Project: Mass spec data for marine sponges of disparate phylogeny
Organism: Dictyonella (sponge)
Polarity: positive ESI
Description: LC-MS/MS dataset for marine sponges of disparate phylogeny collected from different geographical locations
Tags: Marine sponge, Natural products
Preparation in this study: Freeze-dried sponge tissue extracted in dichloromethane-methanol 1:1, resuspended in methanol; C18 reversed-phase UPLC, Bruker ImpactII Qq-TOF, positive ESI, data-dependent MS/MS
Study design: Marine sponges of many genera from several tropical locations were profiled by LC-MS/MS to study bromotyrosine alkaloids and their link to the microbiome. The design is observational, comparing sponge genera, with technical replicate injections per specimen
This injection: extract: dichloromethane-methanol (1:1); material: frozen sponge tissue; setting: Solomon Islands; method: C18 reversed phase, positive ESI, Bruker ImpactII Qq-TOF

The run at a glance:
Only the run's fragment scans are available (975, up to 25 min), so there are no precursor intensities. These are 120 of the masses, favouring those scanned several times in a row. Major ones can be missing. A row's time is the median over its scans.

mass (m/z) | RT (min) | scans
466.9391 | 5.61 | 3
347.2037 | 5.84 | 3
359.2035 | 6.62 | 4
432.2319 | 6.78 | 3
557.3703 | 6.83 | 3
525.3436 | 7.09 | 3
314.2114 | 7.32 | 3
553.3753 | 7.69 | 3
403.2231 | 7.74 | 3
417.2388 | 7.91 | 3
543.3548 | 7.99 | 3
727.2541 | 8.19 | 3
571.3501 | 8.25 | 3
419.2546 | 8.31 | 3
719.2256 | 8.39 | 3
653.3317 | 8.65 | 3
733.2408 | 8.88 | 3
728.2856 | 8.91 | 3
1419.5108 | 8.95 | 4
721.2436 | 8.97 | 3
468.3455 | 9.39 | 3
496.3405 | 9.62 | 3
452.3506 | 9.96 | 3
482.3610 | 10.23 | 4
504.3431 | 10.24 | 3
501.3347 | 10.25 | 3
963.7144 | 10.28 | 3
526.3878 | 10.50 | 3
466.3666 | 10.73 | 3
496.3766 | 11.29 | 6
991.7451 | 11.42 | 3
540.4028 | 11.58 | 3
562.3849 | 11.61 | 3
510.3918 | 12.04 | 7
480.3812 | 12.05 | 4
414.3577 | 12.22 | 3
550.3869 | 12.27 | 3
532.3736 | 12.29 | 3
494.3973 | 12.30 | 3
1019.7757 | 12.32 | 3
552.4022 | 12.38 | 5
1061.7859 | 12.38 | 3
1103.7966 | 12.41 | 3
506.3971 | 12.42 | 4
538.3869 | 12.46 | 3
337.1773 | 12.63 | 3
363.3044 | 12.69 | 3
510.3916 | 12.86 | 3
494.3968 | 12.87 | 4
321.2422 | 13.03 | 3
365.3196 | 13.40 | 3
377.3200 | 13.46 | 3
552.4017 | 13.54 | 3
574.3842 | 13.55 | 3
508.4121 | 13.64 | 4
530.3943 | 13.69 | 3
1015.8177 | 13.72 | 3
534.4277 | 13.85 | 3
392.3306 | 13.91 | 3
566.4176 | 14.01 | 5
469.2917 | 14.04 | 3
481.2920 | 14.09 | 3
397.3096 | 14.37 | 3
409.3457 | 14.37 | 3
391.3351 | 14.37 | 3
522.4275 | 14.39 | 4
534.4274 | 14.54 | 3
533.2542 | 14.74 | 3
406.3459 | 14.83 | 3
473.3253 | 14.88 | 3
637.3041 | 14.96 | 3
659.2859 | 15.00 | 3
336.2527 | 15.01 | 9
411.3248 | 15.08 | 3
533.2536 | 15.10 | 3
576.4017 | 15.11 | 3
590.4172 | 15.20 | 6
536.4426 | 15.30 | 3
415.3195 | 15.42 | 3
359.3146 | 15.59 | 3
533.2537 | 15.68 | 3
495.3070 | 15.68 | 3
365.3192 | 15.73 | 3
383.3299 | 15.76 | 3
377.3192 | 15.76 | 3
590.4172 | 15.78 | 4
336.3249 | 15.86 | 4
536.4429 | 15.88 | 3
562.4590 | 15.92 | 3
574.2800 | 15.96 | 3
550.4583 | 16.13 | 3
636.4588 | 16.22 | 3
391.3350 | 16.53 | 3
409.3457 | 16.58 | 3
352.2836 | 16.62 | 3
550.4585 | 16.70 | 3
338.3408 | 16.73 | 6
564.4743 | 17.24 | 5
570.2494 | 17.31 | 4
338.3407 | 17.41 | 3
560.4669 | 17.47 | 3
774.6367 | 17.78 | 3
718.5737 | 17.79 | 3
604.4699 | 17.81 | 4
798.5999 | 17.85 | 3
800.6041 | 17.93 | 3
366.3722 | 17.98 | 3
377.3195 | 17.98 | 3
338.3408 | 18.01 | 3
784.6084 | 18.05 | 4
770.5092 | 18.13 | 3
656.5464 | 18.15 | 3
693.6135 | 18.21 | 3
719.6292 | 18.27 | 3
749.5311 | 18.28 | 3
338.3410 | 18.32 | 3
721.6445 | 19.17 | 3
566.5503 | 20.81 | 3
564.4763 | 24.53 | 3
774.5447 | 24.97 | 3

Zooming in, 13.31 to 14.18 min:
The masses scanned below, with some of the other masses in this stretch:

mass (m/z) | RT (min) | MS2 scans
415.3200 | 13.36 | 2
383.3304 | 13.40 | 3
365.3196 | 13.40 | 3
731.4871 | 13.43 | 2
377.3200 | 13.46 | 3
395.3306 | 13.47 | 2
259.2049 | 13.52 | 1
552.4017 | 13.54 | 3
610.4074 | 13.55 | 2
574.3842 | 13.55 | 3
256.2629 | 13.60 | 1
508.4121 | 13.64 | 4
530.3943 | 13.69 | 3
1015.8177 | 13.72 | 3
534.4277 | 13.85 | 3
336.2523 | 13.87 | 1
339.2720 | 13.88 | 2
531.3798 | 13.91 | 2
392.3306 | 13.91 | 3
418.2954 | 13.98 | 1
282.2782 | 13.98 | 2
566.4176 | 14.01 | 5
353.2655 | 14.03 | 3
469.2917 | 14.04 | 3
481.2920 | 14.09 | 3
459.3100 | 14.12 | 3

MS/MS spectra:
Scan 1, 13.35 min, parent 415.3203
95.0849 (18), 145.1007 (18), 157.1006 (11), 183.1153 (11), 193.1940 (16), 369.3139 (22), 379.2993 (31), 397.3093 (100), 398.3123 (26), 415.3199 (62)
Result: The ion is C27H43O3+. Confidence 0.99.
Peaks: 415.3199 = C27H43O3+ (precursor); 397.3093 = C27H41O2+ (H2O lost); 379.2993 = C27H39O+ (2 H2O lost); 369.3139 = C26H41O+ (CH2O2 lost); 193.1940 = C14H25+; 183.1153 = C14H15+; 157.1006 = C12H13+; 145.1007 = C11H13+; 95.0849 = C7H11+

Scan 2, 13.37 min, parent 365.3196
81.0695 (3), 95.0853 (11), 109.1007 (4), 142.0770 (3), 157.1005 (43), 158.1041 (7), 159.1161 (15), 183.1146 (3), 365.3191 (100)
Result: Tentative composition C27H41+. Confidence 0.82.
Peaks: 365.3191 = C27H41+ (precursor); 159.1161 = C12H15+; 157.1005 = C12H13+; 109.1007 = C8H13+; 95.0853 = C7H11+; 81.0695 = C6H9+

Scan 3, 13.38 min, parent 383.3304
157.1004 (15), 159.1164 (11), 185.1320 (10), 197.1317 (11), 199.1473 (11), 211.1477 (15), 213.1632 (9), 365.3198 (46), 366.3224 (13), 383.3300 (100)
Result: The ion is C27H43O+. Confidence 1.00.
Peaks: 383.3300 = C27H43O+ (precursor); 365.3198 = C27H41+ (H2O lost); 213.1632 = C16H21+; 211.1477 = C16H19+; 199.1473 = C15H19+; 197.1317 = C15H17+; 185.1320 = C14H17+; 159.1164 = C12H15+; 157.1004 = C12H13+
Possible structures (probability): 0.08 CC(C)CCCC(C)C1CC=C2C3=C(CCC21C)C1(C)CCC(O)CC1=CC3 as [M+H]+; 0.06 CC(C)CCCC(C)C1CCC2C3C(O)C=C4CC(O)CCC4(C)C3CC(O)C12C as [M+H-2H2O]+; 0.86 none of these

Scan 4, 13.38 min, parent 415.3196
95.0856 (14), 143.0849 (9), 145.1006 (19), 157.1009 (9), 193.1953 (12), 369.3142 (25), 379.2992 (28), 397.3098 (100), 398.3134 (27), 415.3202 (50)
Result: The ion is C27H43O3+. Confidence 0.99.
Peaks: 415.3202 = C27H43O3+ (precursor); 397.3098 = C27H41O2+ (H2O lost); 379.2992 = C27H39O+ (2 H2O lost); 369.3142 = C26H41O+ (CH2O2 lost); 193.1953 = C14H25+; 157.1009 = C12H13+; 145.1006 = C11H13+; 143.0849 = C11H11+; 95.0856 = C7H11+

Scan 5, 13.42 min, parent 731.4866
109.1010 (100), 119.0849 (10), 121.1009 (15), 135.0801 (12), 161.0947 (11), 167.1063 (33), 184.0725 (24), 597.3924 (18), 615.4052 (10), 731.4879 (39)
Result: C46H67O7+; most likely C46H66O7 as [M+H]+. No structure assigned. Confidence 0.89. Likely class: Prenol lipids.
Peaks: 731.4879 = C46H67O7+ (precursor); 615.4052 = C40H55O5+; 597.3924 = C40H53O4+; 167.1063 = C10H15O2+; 161.0947 = C11H13O+; 135.0801 = C9H11O+; 121.1009 = C9H13+; 119.0849 = C9H11+; 109.1010 = C8H13+
Possible structures for C46H66O7 [M+H]+ (probability): 0.43 19'-Hexanoyloxyfucoxanthinol, CCCCCC(=O)OCC(C=C=C1C(C)(C)CC(O)CC1(C)O)=CC=CC(C)=CC=CC=C(C)C=CC=C(C)C(=O)CC12OC1(C)CC(O)CC2(C)C; 0.07 CCCCCC(=O)OCC(C=C=C1C(C)(C)CC(O)CC1(C)O)=CC=CC(C)=CC=CC=C(C)C=CC=C(C)C(O)=CC(=O)C1(C)CC(O)CC1(C)C; 0.50 none of these

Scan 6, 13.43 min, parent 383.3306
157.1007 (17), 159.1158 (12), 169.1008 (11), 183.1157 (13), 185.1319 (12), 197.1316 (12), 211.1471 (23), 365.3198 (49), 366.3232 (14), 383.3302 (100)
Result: The ion is C27H43O+. Confidence 1.00. Likely class: Steroids and steroid derivatives.
Peaks: 383.3302 = C27H43O+ (precursor); 365.3198 = C27H41+ (H2O lost); 211.1471 = C16H19+; 197.1316 = C15H17+; 185.1319 = C14H17+; 183.1157 = C14H15+; 169.1008 = C13H13+; 159.1158 = C12H15+; 157.1007 = C12H13+
Possible structures (probability): 0.08 CC(C)CCCC(C)C1CC=C2C3=C(CCC21C)C1(C)CCC(O)CC1=CC3 as [M+H]+; 0.06 CC(C)CCCC(C)C1CCC2C3C(O)C=C4CC(O)CCC4(C)C3CC(O)C12C as [M+H-2H2O]+; 0.86 none of these

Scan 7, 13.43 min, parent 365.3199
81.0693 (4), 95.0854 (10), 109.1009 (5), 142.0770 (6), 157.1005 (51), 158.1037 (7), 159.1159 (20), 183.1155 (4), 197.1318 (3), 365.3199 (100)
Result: Tentative composition C27H41+. Confidence 0.82.
Peaks: 365.3199 = C27H41+ (precursor); 197.1318 = C15H17+; 183.1155 = C14H15+; 159.1159 = C12H15+; 157.1005 = C12H13+; 142.0770 = C11H10+•; 109.1009 = C8H13+; 95.0854 = C7H11+; 81.0693 = C6H9+

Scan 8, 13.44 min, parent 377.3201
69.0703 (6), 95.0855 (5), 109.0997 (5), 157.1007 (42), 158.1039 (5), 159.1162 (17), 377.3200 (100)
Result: The ion is C28H41+. Confidence 0.92.
Peaks: 377.3200 = C28H41+ (precursor); 159.1162 = C12H15+; 157.1007 = C12H13+; 95.0855 = C7H11+; 69.0703 = C5H9+

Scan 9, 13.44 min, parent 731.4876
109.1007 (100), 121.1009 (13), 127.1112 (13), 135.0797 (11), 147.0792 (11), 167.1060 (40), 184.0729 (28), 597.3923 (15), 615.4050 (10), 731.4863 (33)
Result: C46H67O7+; most likely C46H66O7 as [M+H]+. No structure assigned. Confidence 0.90. Likely class: Prenol lipids.
Peaks: 731.4863 = C46H67O7+ (precursor); 615.4050 = C40H55O5+; 597.3923 = C40H53O4+; 167.1060 = C10H15O2+; 147.0792 = C10H11O+; 135.0797 = C9H11O+; 127.1112 = C8H15O+; 121.1009 = C9H13+; 109.1007 = C8H13+
Possible structures for C46H66O7 [M+H]+ (probability): 0.43 19'-Hexanoyloxyfucoxanthinol, CCCCCC(=O)OCC(C=C=C1C(C)(C)CC(O)CC1(C)O)=CC=CC(C)=CC=CC=C(C)C=CC=C(C)C(=O)CC12OC1(C)CC(O)CC2(C)C; 0.07 CCCCCC(=O)OCC(C=C=C1C(C)(C)CC(O)CC1(C)O)=CC=CC(C)=CC=CC=C(C)C=CC=C(C)C(O)=CC(=O)C1(C)CC(O)CC1(C)C; 0.50 none of these

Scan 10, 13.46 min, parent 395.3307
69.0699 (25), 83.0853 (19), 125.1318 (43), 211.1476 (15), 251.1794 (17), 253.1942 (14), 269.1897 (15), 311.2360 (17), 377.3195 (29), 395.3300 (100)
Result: The ion is C28H43O+. Confidence 1.00. Likely class: Steroids and steroid derivatives.
Peaks: 395.3300 = C28H43O+ (precursor); 377.3195 = C28H41+ (H2O lost); 311.2360 = C22H31O+ (C6H12 lost); 269.1897 = C19H25O+; 253.1942 = C19H25+; 251.1794 = C19H23+; 211.1476 = C16H19+; 125.1318 = C9H17+; 83.0853 = C6H11+; 69.0699 = C5H9+
Possible structures (probability): 0.13 CC(C)C(C)C=CC(C)C1CC=C2C3=C(CCC21C)C1(C)CCC(O)CC1=CC3 as [M+H]+; 0.05 Cerevisterol, CC(C)C(C)C=CC(C)C1CCC2C3=CC(O)C4(O)CC(O)CCC4(C)C3CCC21C as [M+H-2H2O]+; 0.04 Ergosta-4,6,8,22E-tetraen-11beta-OL, CC(C)C(C)C=CC(C)C1CCC2C3=C(C(O)CC21C)C1(C)CCCC=C1C=C3 as [M+H]+; 0.03 5,6-Epoxyergosterol, CC(C)C(C)C=CC(C)C1CCC2C3=CC4OC45CC(O)CCC5(C)C3CCC21C as [M+H-H2O]+; 0.75 none of these

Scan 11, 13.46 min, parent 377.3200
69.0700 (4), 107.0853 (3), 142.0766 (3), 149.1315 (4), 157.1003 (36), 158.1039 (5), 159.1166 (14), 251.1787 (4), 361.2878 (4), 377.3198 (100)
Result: The ion is C28H41+. Confidence 0.92.
Peaks: 377.3198 = C28H41+ (precursor); 361.2878 = C27H37+ (CH4 lost); 251.1787 = C19H23+; 159.1166 = C12H15+; 157.1003 = C12H13+; 149.1315 = C11H17+; 107.0853 = C8H11+; 69.0700 = C5H9+

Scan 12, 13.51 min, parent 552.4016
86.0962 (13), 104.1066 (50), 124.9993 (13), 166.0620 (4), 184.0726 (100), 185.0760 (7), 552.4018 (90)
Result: Lipid: LPC 20:0 (C28H58NO7P, [M+H]+). The spectrum gives chain length, not branching or attachment site.
Peaks: 552.4018 = C28H59NO7P+ (precursor); 124.9993 = C2H6O4P+; 104.1066 = C5H14NO+; 86.0962 = C5H12N+

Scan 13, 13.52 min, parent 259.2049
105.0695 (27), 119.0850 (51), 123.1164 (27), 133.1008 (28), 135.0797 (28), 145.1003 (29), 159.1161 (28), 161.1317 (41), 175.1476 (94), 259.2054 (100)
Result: The ion is C18H27O+. Confidence 1.00. Likely class: Prenol lipids.
Peaks: 259.2054 = C18H27O+ (precursor); 175.1476 = C13H19+ (C5H8O lost); 161.1317 = C12H17+ (C6H10O lost); 159.1161 = C12H15+; 145.1003 = C11H13+; 135.0797 = C9H11O+; 133.1008 = C10H13+; 123.1164 = C9H15+; 119.0850 = C9H11+; 105.0695 = C8H9+

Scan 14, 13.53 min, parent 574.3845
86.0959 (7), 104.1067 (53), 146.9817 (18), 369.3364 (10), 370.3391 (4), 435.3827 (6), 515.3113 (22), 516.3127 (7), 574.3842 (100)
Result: Appears at about the same time as scan 12, and the two masses fit one molecule, C28H58NO7P, as [M+H]+ there and [M+Na]+ here. So this ion is probably C28H58NNaO7P+.
Peaks: 574.3842 = C28H58NNaO7P+ (precursor); 515.3113 = C25H49NaO7P+ (C3H9N lost); 369.3364 = C23H45O3+; 146.9817 = C2H5NaO4P+; 104.1067 = C5H14NO+; 86.0959 = C5H12N+

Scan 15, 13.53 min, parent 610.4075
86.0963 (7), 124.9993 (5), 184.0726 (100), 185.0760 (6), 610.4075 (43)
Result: Likely the lipid LPC 22:1;O2 or its isomer PC O-22:1;O2 (C30H60NO9P, [M+H]+). Confidence 0.84.
Peaks: 610.4075 = C30H61NO9P+ (precursor); 124.9993 = C2H6O4P+; 86.0963 = C5H12N+

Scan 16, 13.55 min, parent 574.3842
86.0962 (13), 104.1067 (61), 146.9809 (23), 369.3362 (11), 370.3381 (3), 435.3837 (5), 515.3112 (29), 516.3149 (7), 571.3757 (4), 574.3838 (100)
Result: Elutes with scan 12, and the two masses fit one molecule, C28H58NO7P, as [M+H]+ there and [M+Na]+ here. So this ion is probably C28H58NNaO7P+.
Peaks: 574.3838 = C28H58NNaO7P+ (precursor); 515.3112 = C25H49NaO7P+ (C3H9N lost); 369.3362 = C23H45O3+; 146.9809 = C2H5NaO4P+; 104.1067 = C5H14NO+; 86.0962 = C5H12N+

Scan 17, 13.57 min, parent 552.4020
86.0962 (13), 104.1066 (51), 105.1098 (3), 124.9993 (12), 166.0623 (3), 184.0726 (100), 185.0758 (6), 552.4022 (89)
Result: Fragments are those of a lysophosphatidylcholine. Mass fits LPC 20:0, C28H58NO7P, as [M+H]+.
Peaks: 552.4022 = C28H59NO7P+ (precursor); 124.9993 = C2H6O4P+; 104.1066 = C5H14NO+; 86.0962 = C5H12N+

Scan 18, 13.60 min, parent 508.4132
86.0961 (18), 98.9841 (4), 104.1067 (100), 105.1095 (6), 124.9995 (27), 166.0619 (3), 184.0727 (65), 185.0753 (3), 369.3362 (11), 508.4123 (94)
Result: C27H59NO5P+; most likely C27H58NO5P as [M+H]+. No structure assigned. Confidence 0.95.
Peaks: 508.4123 = C27H59NO5P+ (precursor); 124.9995 = C2H6O4P+; 104.1067 = C5H14NO+; 86.0961 = C5H12N+
Possible structures for C27H59NO5P [M+H]+ (probability): 0.12 CCCCCCCCCCCCCCCCCCCC(CO[P+]([O-])(O)OCC[N+](C)(C)C)OC; 0.05 CCCCCCCCCCCCCCCCCCCCC(O)COP(=O)(O)OCC[N+](C)(C)C; 0.83 none of these

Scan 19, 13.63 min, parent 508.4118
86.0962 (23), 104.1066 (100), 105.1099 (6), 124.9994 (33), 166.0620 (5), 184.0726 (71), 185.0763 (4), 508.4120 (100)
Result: The ion is C27H59NO5P+. Confidence 0.98.
Peaks: 508.4120 = C27H59NO5P+ (precursor); 166.0620 = C5H13NO3P+; 124.9994 = C2H6O4P+; 104.1066 = C5H14NO+; 86.0962 = C5H12N+

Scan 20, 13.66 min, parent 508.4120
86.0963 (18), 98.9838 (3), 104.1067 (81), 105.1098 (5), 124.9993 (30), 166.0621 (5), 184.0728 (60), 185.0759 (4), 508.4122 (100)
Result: The ion is C27H59NO5P+. Confidence 0.98.
Peaks: 508.4122 = C27H59NO5P+ (precursor); 166.0621 = C5H13NO3P+; 124.9993 = C2H6O4P+; 104.1067 = C5H14NO+; 86.0963 = C5H12N+

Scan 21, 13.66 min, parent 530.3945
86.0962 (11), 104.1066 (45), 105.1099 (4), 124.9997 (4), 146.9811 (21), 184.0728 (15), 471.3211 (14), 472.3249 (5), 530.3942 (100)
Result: Comes out with scan 18, and the two masses fit one molecule, C27H58NO5P, as [M+H]+ there and [M+Na]+ here. That would make the ion C27H58NNaO5P+.
Peaks: 530.3942 = C27H58NNaO5P+ (precursor); 471.3211 = C24H49NaO5P+ (C3H9N lost); 146.9811 = C2H5NaO4P+; 104.1066 = C5H14NO+; 86.0962 = C5H12N+

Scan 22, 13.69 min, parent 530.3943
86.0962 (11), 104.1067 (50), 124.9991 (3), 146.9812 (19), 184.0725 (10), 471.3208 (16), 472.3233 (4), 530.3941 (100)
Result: Elutes with scan 18, and the two masses fit one molecule, C27H58NO5P, as [M+H]+ there and [M+Na]+ here. So this ion is probably C27H58NNaO5P+.
Peaks: 530.3941 = C27H58NNaO5P+ (precursor); 471.3208 = C24H49NaO5P+ (C3H9N lost); 146.9812 = C2H5NaO4P+; 104.1067 = C5H14NO+; 86.0962 = C5H12N+
Possible structures (probability): 0.05 2-ethoxyicosyl 2-(trimethylazaniumyl)ethyl phosphate, CCCCCCCCCCCCCCCCCCC(COP(=O)([O-])OCC[N+](C)(C)C)OCC as [M+Na]+; 0.03 CCCCCCCCCCCCCCCCOCC(CCC)COP(=O)([O-])OCC[N+](C)(C)C as [M+Na]+; 0.03 CCCCCCCCCCCCCCCCCCCC(CO[P+]([O-])(O)OCC[N+](C)(C)C)OC as [M+Na]+; 0.89 none of these

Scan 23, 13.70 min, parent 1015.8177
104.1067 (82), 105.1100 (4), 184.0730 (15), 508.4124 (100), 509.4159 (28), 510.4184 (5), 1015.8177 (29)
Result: Comes out with scan 18, and together they fit one molecule, C27H58NO5P, as [M+H]+ there and [2M+H]+ here. Going by this scan only: Tentative composition C61H112N2O7P+. Confidence 0.57.
Peaks: 1015.8177 = C61H112N2O7P+ (precursor); 104.1067 = C5H14NO+

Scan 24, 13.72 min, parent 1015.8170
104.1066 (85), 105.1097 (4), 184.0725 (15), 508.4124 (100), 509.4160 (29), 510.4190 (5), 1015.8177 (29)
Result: Comes out with scan 18, and the two masses fit one molecule, C27H58NO5P, as [M+H]+ there and [2M+H]+ here. Going by this scan only: Tentative composition C61H112N2O7P+. Confidence 0.57.
Peaks: 1015.8177 = C61H112N2O7P+ (precursor); 104.1066 = C5H14NO+

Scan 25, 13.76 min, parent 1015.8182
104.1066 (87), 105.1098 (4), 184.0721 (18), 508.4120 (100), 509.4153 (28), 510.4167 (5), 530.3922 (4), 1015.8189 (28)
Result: Appears at about the same time as scan 18, and together they fit one molecule, C27H58NO5P, as [M+H]+ there and [2M+H]+ here. From this scan alone: Tentative composition C61H112N2O7P+. Confidence 0.57.
Peaks: 1015.8189 = C61H112N2O7P+ (precursor); 104.1066 = C5H14NO+

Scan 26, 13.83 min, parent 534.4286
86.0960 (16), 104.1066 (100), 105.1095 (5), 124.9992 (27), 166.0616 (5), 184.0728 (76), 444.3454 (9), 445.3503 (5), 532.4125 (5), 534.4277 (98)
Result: The ion is C29H61NO5P+. Confidence 0.96.
Peaks: 534.4277 = C29H61NO5P+ (precursor); 166.0616 = C5H13NO3P+; 124.9992 = C2H6O4P+; 104.1066 = C5H14NO+; 86.0960 = C5H12N+

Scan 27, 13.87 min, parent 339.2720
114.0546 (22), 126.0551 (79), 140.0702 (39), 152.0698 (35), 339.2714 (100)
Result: C20H36NO3+; most likely C20H35NO3 as [M+H]+. No structure assigned. What was isolated is the M+1 isotope of that ion. Confidence 0.77.

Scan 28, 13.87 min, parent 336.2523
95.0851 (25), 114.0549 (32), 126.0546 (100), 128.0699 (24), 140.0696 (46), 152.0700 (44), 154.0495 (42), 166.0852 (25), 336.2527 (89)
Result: C20H34NO3+; most likely C20H33NO3 as [M+H]+. No structure assigned. Confidence 0.83.
Peaks: 336.2527 = C20H34NO3+ (precursor); 166.0852 = C9H12NO2+; 154.0495 = C7H8NO3+; 152.0700 = C8H10NO2+; 140.0696 = C7H10NO2+; 128.0699 = C6H10NO2+; 126.0546 = C6H8NO2+; 114.0549 = C5H8NO2+; 95.0851 = C7H11+

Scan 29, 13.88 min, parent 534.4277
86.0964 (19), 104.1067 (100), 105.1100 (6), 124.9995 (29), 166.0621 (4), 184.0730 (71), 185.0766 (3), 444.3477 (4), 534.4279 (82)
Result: The ion is C29H61NO5P+. Confidence 0.96.
Peaks: 534.4279 = C29H61NO5P+ (precursor); 166.0621 = C5H13NO3P+; 124.9995 = C2H6O4P+; 104.1067 = C5H14NO+; 86.0964 = C5H12N+

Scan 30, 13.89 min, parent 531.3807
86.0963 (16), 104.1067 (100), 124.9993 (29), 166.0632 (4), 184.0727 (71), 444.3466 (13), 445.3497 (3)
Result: Low-mass fragments fit 104.1067 C5H14NO+, 86.0963 C5H12N+.

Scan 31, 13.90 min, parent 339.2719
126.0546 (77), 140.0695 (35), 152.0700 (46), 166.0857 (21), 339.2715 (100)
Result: C20H36NO3+; most likely C20H35NO3 as [M+H]+. No structure assigned. What was isolated is the M+1 isotope of that ion. Confidence 0.81.

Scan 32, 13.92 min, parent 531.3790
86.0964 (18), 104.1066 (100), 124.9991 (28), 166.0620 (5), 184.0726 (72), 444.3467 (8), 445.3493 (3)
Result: Low-mass fragments fit 104.1066 C5H14NO+, 86.0964 C5H12N+.

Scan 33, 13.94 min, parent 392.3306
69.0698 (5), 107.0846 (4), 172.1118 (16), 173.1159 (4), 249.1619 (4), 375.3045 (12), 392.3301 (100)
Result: Formula only (level 4): ion C28H42N+; adduct uncertain.
Peaks: 392.3301 = C28H42N+ (precursor); 375.3045 = C28H39+ (NH3 lost); 249.1619 = C19H21+; 172.1118 = C12H14N+; 107.0846 = C8H11+; 69.0698 = C5H9+

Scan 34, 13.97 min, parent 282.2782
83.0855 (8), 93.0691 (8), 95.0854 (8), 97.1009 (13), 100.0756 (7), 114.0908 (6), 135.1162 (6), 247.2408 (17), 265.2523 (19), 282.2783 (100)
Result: Tentatively the lipid FA 18:1 amide (C18H35NO, [M+H]+). Confidence 0.50.
Peaks: 282.2783 = C18H36NO+ (precursor); 265.2523 = C18H33O+ (NH3 lost); 247.2408 = C18H31+ (H2O + NH3 lost); 135.1162 = C10H15+; 114.0908 = C6H12NO+; 100.0756 = C5H10NO+; 97.1009 = C7H13+; 95.0854 = C7H11+; 93.0691 = C7H9+; 83.0855 = C6H11+

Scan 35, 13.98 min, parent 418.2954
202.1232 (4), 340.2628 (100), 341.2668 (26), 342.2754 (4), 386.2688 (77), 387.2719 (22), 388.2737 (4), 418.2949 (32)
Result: Tentative composition C25H40NO4+. Confidence 0.82.
Peaks: 418.2949 = C25H40NO4+ (precursor); 386.2688 = C24H36NO3+ (CH4O lost); 340.2628 = C23H34NO+ (C2H6O3 lost); 202.1232 = C13H16NO+

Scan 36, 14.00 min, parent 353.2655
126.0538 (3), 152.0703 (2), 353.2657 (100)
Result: The ion is C19H38NaO4+. Another ion of the same compound would help confirm this.

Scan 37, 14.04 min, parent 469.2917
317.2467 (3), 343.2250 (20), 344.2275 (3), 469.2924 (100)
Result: C27H42NaO5+; most likely C27H42O5 as [M+Na]+. No structure assigned. This scan alone may not settle the call. Confidence 0.79.
Peaks: 469.2924 = C27H42NaO5+ (precursor); 317.2467 = C21H33O2+

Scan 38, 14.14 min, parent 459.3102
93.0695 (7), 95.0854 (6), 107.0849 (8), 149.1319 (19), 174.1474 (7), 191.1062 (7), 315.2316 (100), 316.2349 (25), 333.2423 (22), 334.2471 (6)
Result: C28H43O5+; most likely C28H42O5 as [M+H]+. No structure assigned. Confidence 0.93. Likely class: Prenol lipids.
Peaks: 333.2423 = C21H33O3+; 315.2316 = C21H31O2+; 191.1062 = C12H15O2+; 149.1319 = C11H17+; 107.0849 = C8H11+; 95.0854 = C7H11+; 93.0695 = C7H9+
Possible structures for C28H42O5 [M+H]+ (probability): 0.41 Chaxine B, CC(C)C(C)C=CC(C)C1CCC2C(=CC(=O)OC3(C)CCC(O)CC3=O)C(=O)CCC21C; 0.16 CC(C)C(C)C=CC(C)C1CCC2C(=CC(=O)OC3CCC(C)(O)C(=O)C3)C(=O)CCC21C; 0.43 none of these

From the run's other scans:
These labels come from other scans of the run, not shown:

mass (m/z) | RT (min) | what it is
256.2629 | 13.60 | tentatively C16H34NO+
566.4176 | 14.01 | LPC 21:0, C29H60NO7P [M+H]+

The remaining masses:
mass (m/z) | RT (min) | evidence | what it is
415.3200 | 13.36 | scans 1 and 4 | C27H43O3+
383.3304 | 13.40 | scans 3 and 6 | C27H43O+
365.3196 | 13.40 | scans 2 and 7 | tentatively C27H41+
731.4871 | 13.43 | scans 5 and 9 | probably C46H66O7 [M+H]+
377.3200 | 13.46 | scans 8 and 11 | C28H41+
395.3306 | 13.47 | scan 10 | C28H43O+
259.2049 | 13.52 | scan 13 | C18H27O+
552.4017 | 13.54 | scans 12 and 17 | LPC 20:0, C28H58NO7P [M+H]+
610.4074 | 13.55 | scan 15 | likely LPC 22:1;O2 or its isomer PC O-22:1;O2, C30H60NO9P [M+H]+
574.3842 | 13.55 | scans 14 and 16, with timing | probably [M+Na]+ of the molecule that gives 552.4017 (LPC 20:0)
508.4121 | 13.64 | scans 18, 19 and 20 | probably C27H58NO5P [M+H]+
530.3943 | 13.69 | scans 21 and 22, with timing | probably [M+Na]+ of the molecule that gives 508.4121 (C27H58NO5P)
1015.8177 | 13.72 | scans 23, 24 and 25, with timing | tentatively C61H112N2O7P+, though it may just be [2M+H]+ of the molecule that gives 508.4121 (C27H58NO5P)
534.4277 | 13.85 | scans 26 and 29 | C29H61NO5P+
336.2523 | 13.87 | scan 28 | probably C20H33NO3 [M+H]+
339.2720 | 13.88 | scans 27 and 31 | perhaps an isotope peak of C20H36NO3+
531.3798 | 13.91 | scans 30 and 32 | unassigned
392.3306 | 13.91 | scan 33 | C28H42N+
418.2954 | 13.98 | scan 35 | tentatively C25H40NO4+
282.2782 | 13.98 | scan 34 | tentatively FA 18:1 amide, C18H35NO [M+H]+, usually a lab contaminant
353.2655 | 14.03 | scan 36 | probably C19H38NaO4+
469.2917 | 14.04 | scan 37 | probably C27H42O5 [M+Na]+
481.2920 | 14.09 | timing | probably [M+Na]+ of the molecule that gives 459.3100 (C28H42O5)
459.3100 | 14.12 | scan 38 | probably C28H42O5 [M+H]+

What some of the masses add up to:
- At 13.54 min, 2 masses probably come from one molecule, LPC 20:0 (C28H58NO7P): 552.4017 [M+H]+ and 574.3842 [M+Na]+.
- At 13.64 min, 2 masses probably come from one molecule, C27H58NO5P: 508.4121 [M+H]+ and 530.3943 [M+Na]+.
- At 14.12 min, 2 masses probably come from one molecule, C28H42O5: 459.3100 [M+H]+ and 481.2920 [M+Na]+.